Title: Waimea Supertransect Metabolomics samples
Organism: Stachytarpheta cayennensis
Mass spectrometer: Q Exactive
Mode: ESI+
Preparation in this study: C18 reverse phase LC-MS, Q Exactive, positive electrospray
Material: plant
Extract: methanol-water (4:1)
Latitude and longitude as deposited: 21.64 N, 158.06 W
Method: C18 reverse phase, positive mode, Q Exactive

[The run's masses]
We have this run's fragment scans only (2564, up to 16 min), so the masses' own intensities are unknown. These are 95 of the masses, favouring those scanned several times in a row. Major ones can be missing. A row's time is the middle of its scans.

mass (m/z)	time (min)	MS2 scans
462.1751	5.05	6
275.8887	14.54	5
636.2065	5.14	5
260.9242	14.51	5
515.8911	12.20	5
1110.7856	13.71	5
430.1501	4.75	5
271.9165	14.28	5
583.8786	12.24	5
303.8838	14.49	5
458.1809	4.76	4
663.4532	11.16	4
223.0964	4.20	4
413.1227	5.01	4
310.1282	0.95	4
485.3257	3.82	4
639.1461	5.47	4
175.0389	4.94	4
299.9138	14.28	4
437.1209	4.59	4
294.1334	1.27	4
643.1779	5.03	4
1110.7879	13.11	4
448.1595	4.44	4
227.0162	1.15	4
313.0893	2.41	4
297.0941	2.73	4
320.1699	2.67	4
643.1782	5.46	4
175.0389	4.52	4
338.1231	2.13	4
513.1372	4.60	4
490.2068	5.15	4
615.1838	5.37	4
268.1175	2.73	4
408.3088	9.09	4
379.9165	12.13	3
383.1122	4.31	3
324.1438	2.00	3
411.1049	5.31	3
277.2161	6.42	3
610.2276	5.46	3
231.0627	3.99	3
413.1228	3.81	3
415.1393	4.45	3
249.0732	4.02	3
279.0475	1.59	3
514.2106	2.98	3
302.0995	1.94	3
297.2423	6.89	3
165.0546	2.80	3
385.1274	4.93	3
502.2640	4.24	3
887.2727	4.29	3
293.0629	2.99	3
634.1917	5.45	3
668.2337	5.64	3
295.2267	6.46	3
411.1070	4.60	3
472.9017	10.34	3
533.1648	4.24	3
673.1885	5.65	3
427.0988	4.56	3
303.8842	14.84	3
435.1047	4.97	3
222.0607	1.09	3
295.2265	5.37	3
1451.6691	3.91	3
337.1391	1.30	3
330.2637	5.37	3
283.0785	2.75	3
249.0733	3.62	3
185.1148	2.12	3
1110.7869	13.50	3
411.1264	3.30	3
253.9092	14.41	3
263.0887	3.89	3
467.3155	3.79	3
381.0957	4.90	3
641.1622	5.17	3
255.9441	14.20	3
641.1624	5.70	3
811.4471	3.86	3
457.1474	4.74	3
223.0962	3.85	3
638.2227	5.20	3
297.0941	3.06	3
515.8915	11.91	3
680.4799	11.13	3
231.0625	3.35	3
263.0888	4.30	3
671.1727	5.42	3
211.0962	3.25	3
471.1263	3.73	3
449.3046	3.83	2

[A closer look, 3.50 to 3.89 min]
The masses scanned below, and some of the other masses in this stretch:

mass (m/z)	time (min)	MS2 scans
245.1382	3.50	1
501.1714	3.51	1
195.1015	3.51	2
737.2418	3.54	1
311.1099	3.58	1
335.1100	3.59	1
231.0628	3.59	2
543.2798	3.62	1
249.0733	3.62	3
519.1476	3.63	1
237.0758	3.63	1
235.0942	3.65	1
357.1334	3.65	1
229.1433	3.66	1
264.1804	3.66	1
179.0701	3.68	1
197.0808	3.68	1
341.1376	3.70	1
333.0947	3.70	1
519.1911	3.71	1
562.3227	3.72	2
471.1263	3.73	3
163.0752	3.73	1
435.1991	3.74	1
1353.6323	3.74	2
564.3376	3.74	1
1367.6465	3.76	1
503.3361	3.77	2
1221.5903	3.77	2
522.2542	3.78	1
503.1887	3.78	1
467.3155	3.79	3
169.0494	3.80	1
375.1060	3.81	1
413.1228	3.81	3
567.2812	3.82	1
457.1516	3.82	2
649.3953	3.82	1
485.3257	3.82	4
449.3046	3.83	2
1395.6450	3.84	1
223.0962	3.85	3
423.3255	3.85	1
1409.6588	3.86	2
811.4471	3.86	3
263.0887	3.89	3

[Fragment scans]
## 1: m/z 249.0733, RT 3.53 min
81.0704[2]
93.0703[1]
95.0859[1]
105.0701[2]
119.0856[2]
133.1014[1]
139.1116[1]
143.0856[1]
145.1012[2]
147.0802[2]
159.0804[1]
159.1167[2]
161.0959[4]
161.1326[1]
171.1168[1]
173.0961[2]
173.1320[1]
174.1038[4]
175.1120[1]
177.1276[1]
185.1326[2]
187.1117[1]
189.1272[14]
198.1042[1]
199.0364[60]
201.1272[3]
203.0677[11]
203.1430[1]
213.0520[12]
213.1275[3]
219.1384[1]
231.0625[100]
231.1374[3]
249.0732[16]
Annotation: [M+Na]+ of C11H14O5; best candidate, uncertain: Genipin, COC(=O)C1=COC(O)C2C(CO)=CCC12.
Peaks: 203.0677 = C10H12NaO3+ loss of CH2O2 | 231.0625 = C11H12NaO4+ loss of H2O | 249.0732 = C11H14NaO5+ precursor
Structure candidates for C11H14O5 [M+Na]+, most likely first: Genipin, COC(=O)C1=COC(O)C2C(CO)=CCC12 0.59 | COC(=O)C1=C2CCC(C)=C2C(O)OC1O 0.05 | none of these 0.36

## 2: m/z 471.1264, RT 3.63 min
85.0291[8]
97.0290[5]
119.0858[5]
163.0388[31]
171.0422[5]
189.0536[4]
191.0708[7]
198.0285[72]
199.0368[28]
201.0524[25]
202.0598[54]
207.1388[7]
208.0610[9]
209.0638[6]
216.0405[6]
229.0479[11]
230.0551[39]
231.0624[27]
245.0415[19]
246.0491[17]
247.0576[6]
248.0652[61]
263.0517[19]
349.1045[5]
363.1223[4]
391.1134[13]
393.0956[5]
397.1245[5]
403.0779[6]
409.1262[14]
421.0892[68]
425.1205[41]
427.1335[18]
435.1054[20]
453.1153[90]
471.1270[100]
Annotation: Likely formula C22H24O10 ([M+Na]+, ion C22H24NaO10+).
Peaks: 85.0291 = C4H5O2+ | 97.0290 = C5H5O2+ | 119.0858 = C9H11+ | 163.0388 = C9H7O3+ | 171.0422 = C9H8NaO2+ | 191.0708 = C11H11O3+ | 198.0285 = C10H7NaO3+• | 199.0368 = C10H8NaO3+ | 201.0524 = C10H10NaO3+ | 202.0598 = C10H11NaO3+• | 207.1388 = C13H19O2+ | 229.0479 = C11H10NaO4+ | 230.0551 = C11H11NaO4+• | 231.0624 = C11H12NaO4+ | 247.0576 = C11H12NaO5+ | 248.0652 = C11H13NaO5+• | 349.1045 = C19H18NaO5+ | 393.0956 = C20H18NaO7+ loss of C2H6O3 | 409.1262 = C21H22NaO7+ loss of CH2O3 | 425.1205 = C21H22NaO8+ loss of CH2O2 | 453.1153 = C22H22NaO9+ loss of H2O | 471.1270 = C22H24NaO10+ precursor

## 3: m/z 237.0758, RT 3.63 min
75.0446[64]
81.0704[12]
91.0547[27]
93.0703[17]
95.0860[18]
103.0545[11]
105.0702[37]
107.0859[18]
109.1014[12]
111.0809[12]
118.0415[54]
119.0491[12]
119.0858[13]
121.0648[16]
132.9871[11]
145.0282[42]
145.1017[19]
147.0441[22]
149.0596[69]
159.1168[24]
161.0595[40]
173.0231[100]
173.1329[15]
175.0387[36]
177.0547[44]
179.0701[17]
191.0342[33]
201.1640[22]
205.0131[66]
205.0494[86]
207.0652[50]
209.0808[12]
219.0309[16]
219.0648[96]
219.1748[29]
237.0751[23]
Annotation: The ion is C12H13O5+.
Peaks: 75.0446 = C3H7O2+ | 81.0704 = C6H9+ | 91.0547 = C7H7+ | 93.0703 = C7H9+ | 103.0545 = C8H7+ | 105.0702 = C8H9+ | 107.0859 = C8H11+ | 118.0415 = C8H6O+• | 119.0491 = C8H7O+ | 119.0858 = C9H11+ | 121.0648 = C8H9O+ | 145.0282 = C9H5O2+ loss of C3H8O3 | 147.0441 = C9H7O2+ loss of C3H6O3 | 149.0596 = C9H9O2+ loss of C3H4O3 | 161.0595 = C10H9O2+ loss of C2H4O3 | 175.0387 = C10H7O3+ loss of C2H6O2 | 177.0547 = C10H9O3+ loss of C2H4O2 | 179.0701 = C10H11O3+ loss of C2H2O2 | 191.0342 = C10H7O4+ loss of C2H6O | 205.0494 = C11H9O4+ loss of CH4O | 207.0652 = C11H11O4+ loss of CH2O | 209.0808 = C11H13O4+ loss of CO | 219.0648 = C12H11O4+ loss of H2O | 237.0751 = C12H13O5+ precursor

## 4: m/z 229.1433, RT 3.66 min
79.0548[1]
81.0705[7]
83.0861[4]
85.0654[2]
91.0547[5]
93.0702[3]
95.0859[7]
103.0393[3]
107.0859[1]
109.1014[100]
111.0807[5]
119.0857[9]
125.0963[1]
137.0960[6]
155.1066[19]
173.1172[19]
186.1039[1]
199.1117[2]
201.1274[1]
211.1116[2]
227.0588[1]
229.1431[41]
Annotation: Likely formula C12H20O4 ([M+H]+, ion C12H21O4+).
Peaks: 81.0705 = C6H9+ | 91.0547 = C7H7+ | 95.0859 = C7H11+ | 109.1014 = C8H13+ | 111.0807 = C7H11O+ | 119.0857 = C9H11+ | 137.0960 = C9H13O+ loss of C3H8O3 | 155.1066 = C9H15O2+ loss of C3H6O2 | 173.1172 = C9H17O3+ loss of C3H4O | 229.1431 = C12H21O4+ precursor

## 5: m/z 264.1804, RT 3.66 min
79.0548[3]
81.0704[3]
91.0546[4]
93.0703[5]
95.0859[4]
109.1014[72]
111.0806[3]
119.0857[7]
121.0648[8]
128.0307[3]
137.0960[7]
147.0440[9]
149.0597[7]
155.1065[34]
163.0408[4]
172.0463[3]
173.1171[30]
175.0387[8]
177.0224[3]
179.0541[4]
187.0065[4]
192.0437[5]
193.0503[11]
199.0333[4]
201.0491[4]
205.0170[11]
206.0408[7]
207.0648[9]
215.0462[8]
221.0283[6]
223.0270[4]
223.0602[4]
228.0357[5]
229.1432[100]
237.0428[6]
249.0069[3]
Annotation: Tentatively the lipid MG 9:1;O (C12H22O5, [M+NH4]+).
Peaks: 91.0546 = C7H7+ | 93.0703 = C7H9+ | 95.0859 = C7H11+ | 109.1014 = C8H13+ | 119.0857 = C9H11+ | 121.0648 = C8H9O+ | 137.0960 = C9H13O+ | 155.1065 = C9H15O2+ | 173.1171 = C9H17O3+ loss of C3H9NO2 | 229.1432 = C12H21O4+ loss of H2O + NH3

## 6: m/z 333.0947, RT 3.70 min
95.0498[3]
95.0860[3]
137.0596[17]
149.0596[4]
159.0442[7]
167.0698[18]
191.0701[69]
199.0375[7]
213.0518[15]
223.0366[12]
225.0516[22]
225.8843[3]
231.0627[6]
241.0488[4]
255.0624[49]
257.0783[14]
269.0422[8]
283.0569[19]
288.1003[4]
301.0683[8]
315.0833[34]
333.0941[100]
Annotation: Likely formula C15H18O7 ([M+Na]+, ion C15H18NaO7+).
Peaks: 95.0498 = C6H7O+ | 95.0860 = C7H11+ | 137.0596 = C8H9O2+ | 149.0596 = C9H9O2+ | 159.0442 = C10H7O2+ | 167.0698 = C9H11O3+ | 191.0701 = C11H11O3+ | 199.0375 = C10H8NaO3+ | 213.0518 = C11H10NaO3+ | 231.0627 = C11H12NaO4+ | 255.0624 = C13H12NaO4+ loss of C2H6O3 | 257.0783 = C13H14NaO4+ loss of C2H4O3 | 301.0683 = C14H14NaO6+ loss of CH4O | 333.0941 = C15H18NaO7+ precursor

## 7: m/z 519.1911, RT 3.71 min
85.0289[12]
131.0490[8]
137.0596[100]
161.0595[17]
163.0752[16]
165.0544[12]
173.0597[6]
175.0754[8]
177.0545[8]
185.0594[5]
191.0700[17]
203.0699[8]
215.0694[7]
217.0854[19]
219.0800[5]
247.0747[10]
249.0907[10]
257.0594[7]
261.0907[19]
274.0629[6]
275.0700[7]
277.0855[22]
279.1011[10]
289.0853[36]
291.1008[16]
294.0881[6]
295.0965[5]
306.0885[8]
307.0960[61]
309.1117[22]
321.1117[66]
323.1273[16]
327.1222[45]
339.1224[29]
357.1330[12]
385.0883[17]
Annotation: C22H25F2N8O5+ fits the precursor's mass; [M+H]+ of C22H24F2N8O5. Structure not assigned.
Peaks: 85.0289 = C4H5O2+ | 131.0490 = C9H7O+ | 137.0596 = C8H9O2+ | 161.0595 = C10H9O2+ | 163.0752 = C10H11O2+ | 165.0544 = C9H9O3+ | 177.0545 = C10H9O3+ | 357.1330 = C13H18FN6O5+

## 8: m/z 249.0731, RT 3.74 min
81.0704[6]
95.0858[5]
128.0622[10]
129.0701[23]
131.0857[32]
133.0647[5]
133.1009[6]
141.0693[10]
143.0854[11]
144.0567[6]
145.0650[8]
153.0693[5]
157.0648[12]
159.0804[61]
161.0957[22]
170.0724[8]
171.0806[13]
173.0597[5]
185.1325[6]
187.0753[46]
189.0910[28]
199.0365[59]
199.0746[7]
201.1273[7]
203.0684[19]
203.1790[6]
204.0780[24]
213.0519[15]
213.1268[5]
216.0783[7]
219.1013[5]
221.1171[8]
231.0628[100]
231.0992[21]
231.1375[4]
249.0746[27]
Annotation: [M+Na]+ of C11H14O5; best candidate, uncertain: Genipin, COC(=O)C1=COC(O)C2C(CO)=CCC12. Class: Prenol lipids. A better scan would help confirm this.
Peaks: 81.0704 = C6H9+ | 95.0858 = C7H11+ | 128.0622 = C10H8+• | 129.0701 = C10H9+ | 131.0857 = C10H11+ | 133.0647 = C9H9O+ | 145.0650 = C10H9O+ | 157.0648 = C11H9O+ | 173.0597 = C11H9O2+ | 203.0684 = C10H12NaO3+ loss of CH2O2 | 231.0628 = C11H12NaO4+ loss of H2O | 249.0746 = C11H14NaO5+ precursor
Structure candidates for C11H14O5 [M+Na]+, most likely first: Genipin, COC(=O)C1=COC(O)C2C(CO)=CCC12 0.54 | COC(=O)C1=C2CCC(C)=C2C(O)OC1O 0.06 | none of these 0.40

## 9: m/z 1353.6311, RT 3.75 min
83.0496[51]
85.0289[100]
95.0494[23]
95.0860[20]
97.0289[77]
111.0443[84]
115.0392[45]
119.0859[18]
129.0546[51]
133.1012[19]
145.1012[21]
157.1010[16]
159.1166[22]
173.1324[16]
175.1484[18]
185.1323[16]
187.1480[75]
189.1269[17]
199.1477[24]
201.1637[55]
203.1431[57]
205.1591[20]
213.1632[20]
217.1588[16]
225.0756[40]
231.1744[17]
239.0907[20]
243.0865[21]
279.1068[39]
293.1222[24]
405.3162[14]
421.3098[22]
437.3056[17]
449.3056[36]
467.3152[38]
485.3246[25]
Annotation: Tentative composition C63H101O31+.
Peaks: 83.0496 = C5H7O+ | 85.0289 = C4H5O2+ | 95.0494 = C6H7O+ | 95.0860 = C7H11+ | 97.0289 = C5H5O2+ | 111.0443 = C6H7O2+ | 115.0392 = C5H7O3+ | 119.0859 = C9H11+ | 129.0546 = C6H9O3+ | 133.1012 = C10H13+ | 145.1012 = C11H13+ | 157.1010 = C12H13+ | 159.1166 = C12H15+ | 173.1324 = C13H17+ | 175.1484 = C13H19+ | 185.1323 = C14H17+ | 187.1480 = C14H19+ | 189.1269 = C13H17O+ | 199.1477 = C15H19+ | 201.1637 = C15H21+ | 203.1431 = C14H19O+ | 205.1591 = C14H21O+ | 213.1632 = C16H21+ | 217.1588 = C15H21O+ | 225.0756 = C11H13O5+ | 231.1744 = C16H23O+ | 243.0865 = C11H15O6+ | 405.3162 = C29H41O+ | 421.3098 = C29H41O2+ | 437.3056 = C29H41O3+ | 449.3056 = C30H41O3+ | 467.3152 = C30H43O4+

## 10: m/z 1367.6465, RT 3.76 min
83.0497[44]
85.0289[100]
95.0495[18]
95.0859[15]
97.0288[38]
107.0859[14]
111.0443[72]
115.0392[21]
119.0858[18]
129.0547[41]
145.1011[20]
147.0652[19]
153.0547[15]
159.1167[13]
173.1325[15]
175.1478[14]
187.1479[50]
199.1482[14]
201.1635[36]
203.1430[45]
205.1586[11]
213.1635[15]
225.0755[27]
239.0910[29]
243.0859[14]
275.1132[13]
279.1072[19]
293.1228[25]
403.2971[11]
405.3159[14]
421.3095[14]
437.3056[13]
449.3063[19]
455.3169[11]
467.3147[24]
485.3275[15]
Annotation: Tentative composition C64H103O31+.
Peaks: 83.0497 = C5H7O+ | 85.0289 = C4H5O2+ | 95.0495 = C6H7O+ | 95.0859 = C7H11+ | 97.0288 = C5H5O2+ | 107.0859 = C8H11+ | 111.0443 = C6H7O2+ | 115.0392 = C5H7O3+ | 119.0858 = C9H11+ | 129.0547 = C6H9O3+ | 145.1011 = C11H13+ | 147.0652 = C6H11O4+ | 153.0547 = C8H9O3+ | 159.1167 = C12H15+ | 173.1325 = C13H17+ | 175.1478 = C13H19+ | 187.1479 = C14H19+ | 199.1482 = C15H19+ | 201.1635 = C15H21+ | 203.1430 = C14H19O+ | 205.1586 = C14H21O+ | 213.1635 = C16H21+ | 225.0755 = C11H13O5+ | 239.0910 = C12H15O5+ | 243.0859 = C11H15O6+ | 275.1132 = C12H19O7+ | 279.1072 = C11H19O8+ | 293.1228 = C12H21O8+ | 405.3159 = C29H41O+ | 437.3056 = C29H41O3+ | 449.3063 = C30H41O3+ | 455.3169 = C29H43O4+ | 485.3275 = C30H45O5+

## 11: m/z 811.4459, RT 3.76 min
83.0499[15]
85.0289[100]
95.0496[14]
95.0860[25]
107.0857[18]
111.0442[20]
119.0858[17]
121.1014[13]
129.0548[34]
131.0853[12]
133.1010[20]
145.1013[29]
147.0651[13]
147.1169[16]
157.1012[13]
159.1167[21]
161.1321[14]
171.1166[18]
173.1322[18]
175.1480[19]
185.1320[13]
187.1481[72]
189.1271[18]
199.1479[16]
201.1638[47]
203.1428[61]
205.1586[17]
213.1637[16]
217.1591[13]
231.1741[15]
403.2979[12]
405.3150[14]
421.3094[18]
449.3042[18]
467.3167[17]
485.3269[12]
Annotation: Likely formula C42H66O15 ([M+H]+, ion C42H67O15+). Class: Prenol lipids.
Peaks: 83.0499 = C5H7O+ | 85.0289 = C4H5O2+ | 95.0496 = C6H7O+ | 95.0860 = C7H11+ | 107.0857 = C8H11+ | 111.0442 = C6H7O2+ | 119.0858 = C9H11+ | 121.1014 = C9H13+ | 129.0548 = C6H9O3+ | 131.0853 = C10H11+ | 133.1010 = C10H13+ | 145.1013 = C11H13+ | 147.0651 = C6H11O4+ | 147.1169 = C11H15+ | 157.1012 = C12H13+ | 159.1167 = C12H15+ | 161.1321 = C12H17+ | 171.1166 = C13H15+ | 173.1322 = C13H17+ | 175.1480 = C13H19+ | 185.1320 = C14H17+ | 187.1481 = C14H19+ | 189.1271 = C13H17O+ | 199.1479 = C15H19+ | 201.1638 = C15H21+ | 203.1428 = C14H19O+ | 205.1586 = C14H21O+ | 213.1637 = C16H21+ | 217.1591 = C15H21O+ | 231.1741 = C16H23O+ | 405.3150 = C29H41O+ | 467.3167 = C30H43O4+ | 485.3269 = C30H45O5+

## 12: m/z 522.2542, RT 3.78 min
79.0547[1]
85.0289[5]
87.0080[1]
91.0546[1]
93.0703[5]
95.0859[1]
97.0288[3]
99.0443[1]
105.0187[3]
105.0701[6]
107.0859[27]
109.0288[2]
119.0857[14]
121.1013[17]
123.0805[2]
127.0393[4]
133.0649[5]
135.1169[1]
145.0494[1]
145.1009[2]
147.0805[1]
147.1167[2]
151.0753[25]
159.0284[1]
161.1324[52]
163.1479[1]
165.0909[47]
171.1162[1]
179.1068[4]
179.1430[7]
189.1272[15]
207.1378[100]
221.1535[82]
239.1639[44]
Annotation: Likely formula C23H36O12 ([M+NH4]+, ion C23H40NO12+).
Peaks: 85.0289 = C4H5O2+ | 93.0703 = C7H9+ | 105.0701 = C8H9+ | 107.0859 = C8H11+ | 119.0857 = C9H11+ | 121.1013 = C9H13+ | 133.0649 = C9H9O+ | 151.0753 = C9H11O2+ | 161.1324 = C12H17+ | 165.0909 = C10H13O2+ | 179.1430 = C12H19O+ | 189.1272 = C13H17O+ | 207.1378 = C13H19O2+ | 221.1535 = C14H21O2+ | 239.1639 = C14H23O3+

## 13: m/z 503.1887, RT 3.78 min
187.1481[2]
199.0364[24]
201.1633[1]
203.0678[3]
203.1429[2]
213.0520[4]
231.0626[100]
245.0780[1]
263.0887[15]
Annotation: Tentative composition C24H32NaO10+.
Peaks: 199.0364 = C10H8NaO3+ | 213.0520 = C11H10NaO3+ | 231.0626 = C11H12NaO4+ | 263.0887 = C12H16NaO5+

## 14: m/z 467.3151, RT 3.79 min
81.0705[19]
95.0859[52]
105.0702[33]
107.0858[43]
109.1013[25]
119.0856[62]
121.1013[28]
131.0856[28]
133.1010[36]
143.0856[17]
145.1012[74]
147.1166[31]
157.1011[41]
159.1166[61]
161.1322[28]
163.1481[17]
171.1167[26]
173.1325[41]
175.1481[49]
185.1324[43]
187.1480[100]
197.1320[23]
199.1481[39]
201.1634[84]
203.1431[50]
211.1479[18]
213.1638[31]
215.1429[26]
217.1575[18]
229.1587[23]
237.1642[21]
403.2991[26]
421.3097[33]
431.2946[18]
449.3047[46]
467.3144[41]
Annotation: The ion is C30H43O4+.
Peaks: 81.0705 = C6H9+ | 95.0859 = C7H11+ | 105.0702 = C8H9+ | 107.0858 = C8H11+ | 109.1013 = C8H13+ | 119.0856 = C9H11+ | 121.1013 = C9H13+ | 131.0856 = C10H11+ | 133.1010 = C10H13+ | 143.0856 = C11H11+ | 145.1012 = C11H13+ | 147.1166 = C11H15+ | 157.1011 = C12H13+ | 159.1166 = C12H15+ | 161.1322 = C12H17+ | 163.1481 = C12H19+ | 171.1167 = C13H15+ | 173.1325 = C13H17+ | 175.1481 = C13H19+ | 185.1324 = C14H17+ | 187.1480 = C14H19+ | 197.1320 = C15H17+ | 199.1481 = C15H19+ | 201.1634 = C15H21+ | 203.1431 = C14H19O+ | 211.1479 = C16H19+ | 213.1638 = C16H21+ | 215.1429 = C15H19O+ | 229.1587 = C16H21O+ | 237.1642 = C18H21+ | 403.2991 = C29H39O+ loss of CH2O2 + H2O | 421.3097 = C29H41O2+ loss of CH2O2 | 431.2946 = C30H39O2+ loss of 2 H2O | 449.3047 = C30H41O3+ loss of H2O | 467.3144 = C30H43O4+ precursor

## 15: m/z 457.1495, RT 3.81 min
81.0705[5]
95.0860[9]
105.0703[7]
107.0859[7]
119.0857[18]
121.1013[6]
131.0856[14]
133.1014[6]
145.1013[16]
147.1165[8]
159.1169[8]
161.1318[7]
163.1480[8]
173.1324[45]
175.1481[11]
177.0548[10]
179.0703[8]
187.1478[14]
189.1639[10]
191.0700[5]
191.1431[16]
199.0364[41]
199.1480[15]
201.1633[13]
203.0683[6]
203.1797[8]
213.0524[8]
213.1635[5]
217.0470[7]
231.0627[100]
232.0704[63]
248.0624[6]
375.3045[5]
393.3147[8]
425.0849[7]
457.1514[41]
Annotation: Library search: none. No formula scored well. By mass alone: 173.1324 C13H17+, 163.1480 C12H19+, 159.1169 C12H15+, 145.1013 C11H13+, 133.1014 C10H13+, 131.0856 C10H11+, 121.1013 C9H13+, 119.0857 C9H11+, 107.0859 C8H11+, 105.0703 C8H9+, 95.0860 C7H11+.

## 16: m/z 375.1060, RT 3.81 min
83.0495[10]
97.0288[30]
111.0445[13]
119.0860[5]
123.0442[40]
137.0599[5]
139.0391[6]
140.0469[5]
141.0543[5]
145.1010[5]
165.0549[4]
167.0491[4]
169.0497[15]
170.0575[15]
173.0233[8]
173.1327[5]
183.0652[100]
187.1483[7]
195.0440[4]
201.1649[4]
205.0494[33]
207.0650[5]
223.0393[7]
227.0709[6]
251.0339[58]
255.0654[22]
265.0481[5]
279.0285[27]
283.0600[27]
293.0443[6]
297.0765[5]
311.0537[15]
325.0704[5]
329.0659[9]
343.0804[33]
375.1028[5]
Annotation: Likely formula C19H18O8 ([M+H]+, ion C19H19O8+).
Peaks: 83.0495 = C5H7O+ | 97.0288 = C5H5O2+ | 111.0445 = C6H7O2+ | 119.0860 = C9H11+ | 123.0442 = C7H7O2+ | 137.0599 = C8H9O2+ | 139.0391 = C7H7O3+ | 141.0543 = C7H9O3+ | 145.1010 = C11H13+ | 165.0549 = C9H9O3+ | 167.0491 = C12H7O+ | 169.0497 = C8H9O4+ | 170.0575 = C8H10O4+• | 183.0652 = C9H11O4+ | 195.0440 = C13H7O2+ | 205.0494 = C11H9O4+ | 207.0650 = C11H11O4+ | 227.0709 = C14H11O3+ | 255.0654 = C15H11O4+ | 283.0600 = C16H11O5+ loss of C3H8O3 | 293.0443 = C17H9O5+ | 297.0765 = C17H13O5+ loss of C2H6O3 | 325.0704 = C18H13O6+ | 329.0659 = C17H13O7+ loss of C2H6O

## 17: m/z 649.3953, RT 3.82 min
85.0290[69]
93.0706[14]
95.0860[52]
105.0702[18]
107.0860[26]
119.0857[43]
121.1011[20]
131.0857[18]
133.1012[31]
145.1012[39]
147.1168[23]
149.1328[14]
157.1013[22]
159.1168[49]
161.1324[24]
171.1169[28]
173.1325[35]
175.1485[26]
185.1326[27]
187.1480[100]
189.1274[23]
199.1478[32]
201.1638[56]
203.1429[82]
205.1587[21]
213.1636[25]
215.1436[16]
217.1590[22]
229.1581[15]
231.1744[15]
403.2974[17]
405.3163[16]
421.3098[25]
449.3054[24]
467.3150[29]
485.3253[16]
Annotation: Likely formula C36H56O10 ([M+H]+, ion C36H57O10+).
Peaks: 85.0290 = C4H5O2+ | 93.0706 = C7H9+ | 95.0860 = C7H11+ | 105.0702 = C8H9+ | 107.0860 = C8H11+ | 119.0857 = C9H11+ | 121.1011 = C9H13+ | 131.0857 = C10H11+ | 133.1012 = C10H13+ | 145.1012 = C11H13+ | 147.1168 = C11H15+ | 149.1328 = C11H17+ | 157.1013 = C12H13+ | 159.1168 = C12H15+ | 161.1324 = C12H17+ | 171.1169 = C13H15+ | 173.1325 = C13H17+ | 175.1485 = C13H19+ | 185.1326 = C14H17+ | 187.1480 = C14H19+ | 189.1274 = C13H17O+ | 199.1478 = C15H19+ | 201.1638 = C15H21+ | 203.1429 = C14H19O+ | 205.1587 = C14H21O+ | 213.1636 = C16H21+ | 215.1436 = C15H19O+ | 217.1590 = C15H21O+ | 231.1744 = C16H23O+ | 405.3163 = C29H41O+ | 421.3098 = C29H41O2+ | 467.3150 = C30H43O4+

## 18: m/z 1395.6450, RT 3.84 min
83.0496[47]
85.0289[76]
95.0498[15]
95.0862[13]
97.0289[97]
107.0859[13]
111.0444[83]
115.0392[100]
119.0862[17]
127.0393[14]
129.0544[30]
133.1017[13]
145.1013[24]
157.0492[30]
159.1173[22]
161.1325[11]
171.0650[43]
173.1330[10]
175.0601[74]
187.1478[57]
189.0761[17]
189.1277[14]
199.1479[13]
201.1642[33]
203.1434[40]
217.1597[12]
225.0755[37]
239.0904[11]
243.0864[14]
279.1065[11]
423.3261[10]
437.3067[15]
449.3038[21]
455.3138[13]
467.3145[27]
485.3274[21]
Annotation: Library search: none. No formula scored well. By mass alone: 173.1330 C13H17+, 161.1325 C12H17+, 159.1173 C12H15+, 145.1013 C11H13+, 133.1017 C10H13+, 129.0544 C6H9O3+, 127.0393 C6H7O3+, 119.0862 C9H11+, 115.0392 C5H7O3+, 111.0444 C6H7O2+, 107.0859 C8H11+, 97.0289 C5H5O2+, 95.0862 C7H11+, 95.0498 C6H7O+, 85.0289 C4H5O2+, 83.0496 C5H7O+.

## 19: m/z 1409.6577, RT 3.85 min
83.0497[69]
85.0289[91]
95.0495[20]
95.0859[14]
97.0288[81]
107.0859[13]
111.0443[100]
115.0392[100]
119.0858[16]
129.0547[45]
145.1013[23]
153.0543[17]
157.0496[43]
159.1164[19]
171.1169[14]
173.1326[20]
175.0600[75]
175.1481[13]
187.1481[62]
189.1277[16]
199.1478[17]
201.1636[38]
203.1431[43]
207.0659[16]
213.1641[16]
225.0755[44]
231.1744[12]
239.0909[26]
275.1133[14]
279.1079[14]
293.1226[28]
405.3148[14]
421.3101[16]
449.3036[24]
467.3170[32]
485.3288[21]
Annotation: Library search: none. No formula scored well. By mass alone: 173.1326 C13H17+, 171.1169 C13H15+, 157.0496 C7H9O4+, 145.1013 C11H13+, 129.0547 C6H9O3+, 119.0858 C9H11+, 115.0392 C5H7O3+, 111.0443 C6H7O2+, 107.0859 C8H11+, 97.0288 C5H5O2+, 95.0859 C7H11+, 95.0495 C6H7O+, 85.0289 C4H5O2+, 83.0497 C5H7O+.

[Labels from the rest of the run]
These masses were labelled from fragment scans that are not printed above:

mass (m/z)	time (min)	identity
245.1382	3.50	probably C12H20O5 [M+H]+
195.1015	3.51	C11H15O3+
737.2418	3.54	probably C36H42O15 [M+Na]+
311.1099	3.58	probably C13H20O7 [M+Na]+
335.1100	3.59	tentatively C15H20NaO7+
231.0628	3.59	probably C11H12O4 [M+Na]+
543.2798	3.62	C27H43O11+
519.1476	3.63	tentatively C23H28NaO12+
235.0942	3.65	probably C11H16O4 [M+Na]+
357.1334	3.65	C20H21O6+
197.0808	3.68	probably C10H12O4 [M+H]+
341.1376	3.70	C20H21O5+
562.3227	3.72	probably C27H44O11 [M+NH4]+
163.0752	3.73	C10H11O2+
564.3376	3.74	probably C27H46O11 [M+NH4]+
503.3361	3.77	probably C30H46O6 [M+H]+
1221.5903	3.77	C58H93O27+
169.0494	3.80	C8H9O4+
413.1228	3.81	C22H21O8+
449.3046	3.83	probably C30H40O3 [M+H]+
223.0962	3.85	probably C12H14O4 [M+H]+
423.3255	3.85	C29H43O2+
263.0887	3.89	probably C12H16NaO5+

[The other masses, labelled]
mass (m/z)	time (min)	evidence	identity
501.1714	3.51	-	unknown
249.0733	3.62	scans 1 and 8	tentatively Genipin, C11H14O5 [M+Na]+
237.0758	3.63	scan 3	C12H13O5+
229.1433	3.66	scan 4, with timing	probably [M+H-H2O]+ of the molecule that gives 264.1804 (tentatively MG 9:1;O)
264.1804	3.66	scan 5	tentatively MG 9:1;O, C12H22O5 [M+NH4]+
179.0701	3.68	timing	probably [M+H-H2O]+ of the molecule that gives 197.0808 (C10H12O4)
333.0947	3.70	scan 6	probably C15H18O7 [M+Na]+
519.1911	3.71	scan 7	probably C22H24F2N8O5 [M+H]+
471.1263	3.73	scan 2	probably C22H24O10 [M+Na]+
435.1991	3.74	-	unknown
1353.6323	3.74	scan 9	tentatively C63H101O31+
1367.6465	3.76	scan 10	tentatively C64H103O31+
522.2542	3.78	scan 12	probably C23H36O12 [M+NH4]+
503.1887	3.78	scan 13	tentatively C24H32NaO10+
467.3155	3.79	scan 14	C30H43O4+
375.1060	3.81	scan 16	probably C19H18O8 [M+H]+
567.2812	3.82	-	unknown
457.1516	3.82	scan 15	unknown
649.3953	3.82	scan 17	probably C36H56O10 [M+H]+
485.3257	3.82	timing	probably [M+H-H2O]+ of the molecule that gives 503.3361 (C30H46O6)
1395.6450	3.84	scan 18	unknown
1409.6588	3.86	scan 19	unknown
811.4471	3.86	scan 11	probably C42H66O15 [M+H]+

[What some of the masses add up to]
- At 3.66 min, 2 masses probably come from one molecule, tentatively MG 9:1;O (C12H22O5): 264.1804 [M+NH4]+ and 229.1433 [M+H-H2O]+.
- At 3.68 min, 2 masses probably come from one molecule, C10H12O4: 197.0808 [M+H]+ and 179.0701 [M+H-H2O]+.
- At 3.77 min, 2 masses probably come from one molecule, C30H46O6: 503.3361 [M+H]+ and 485.3257 [M+H-H2O]+.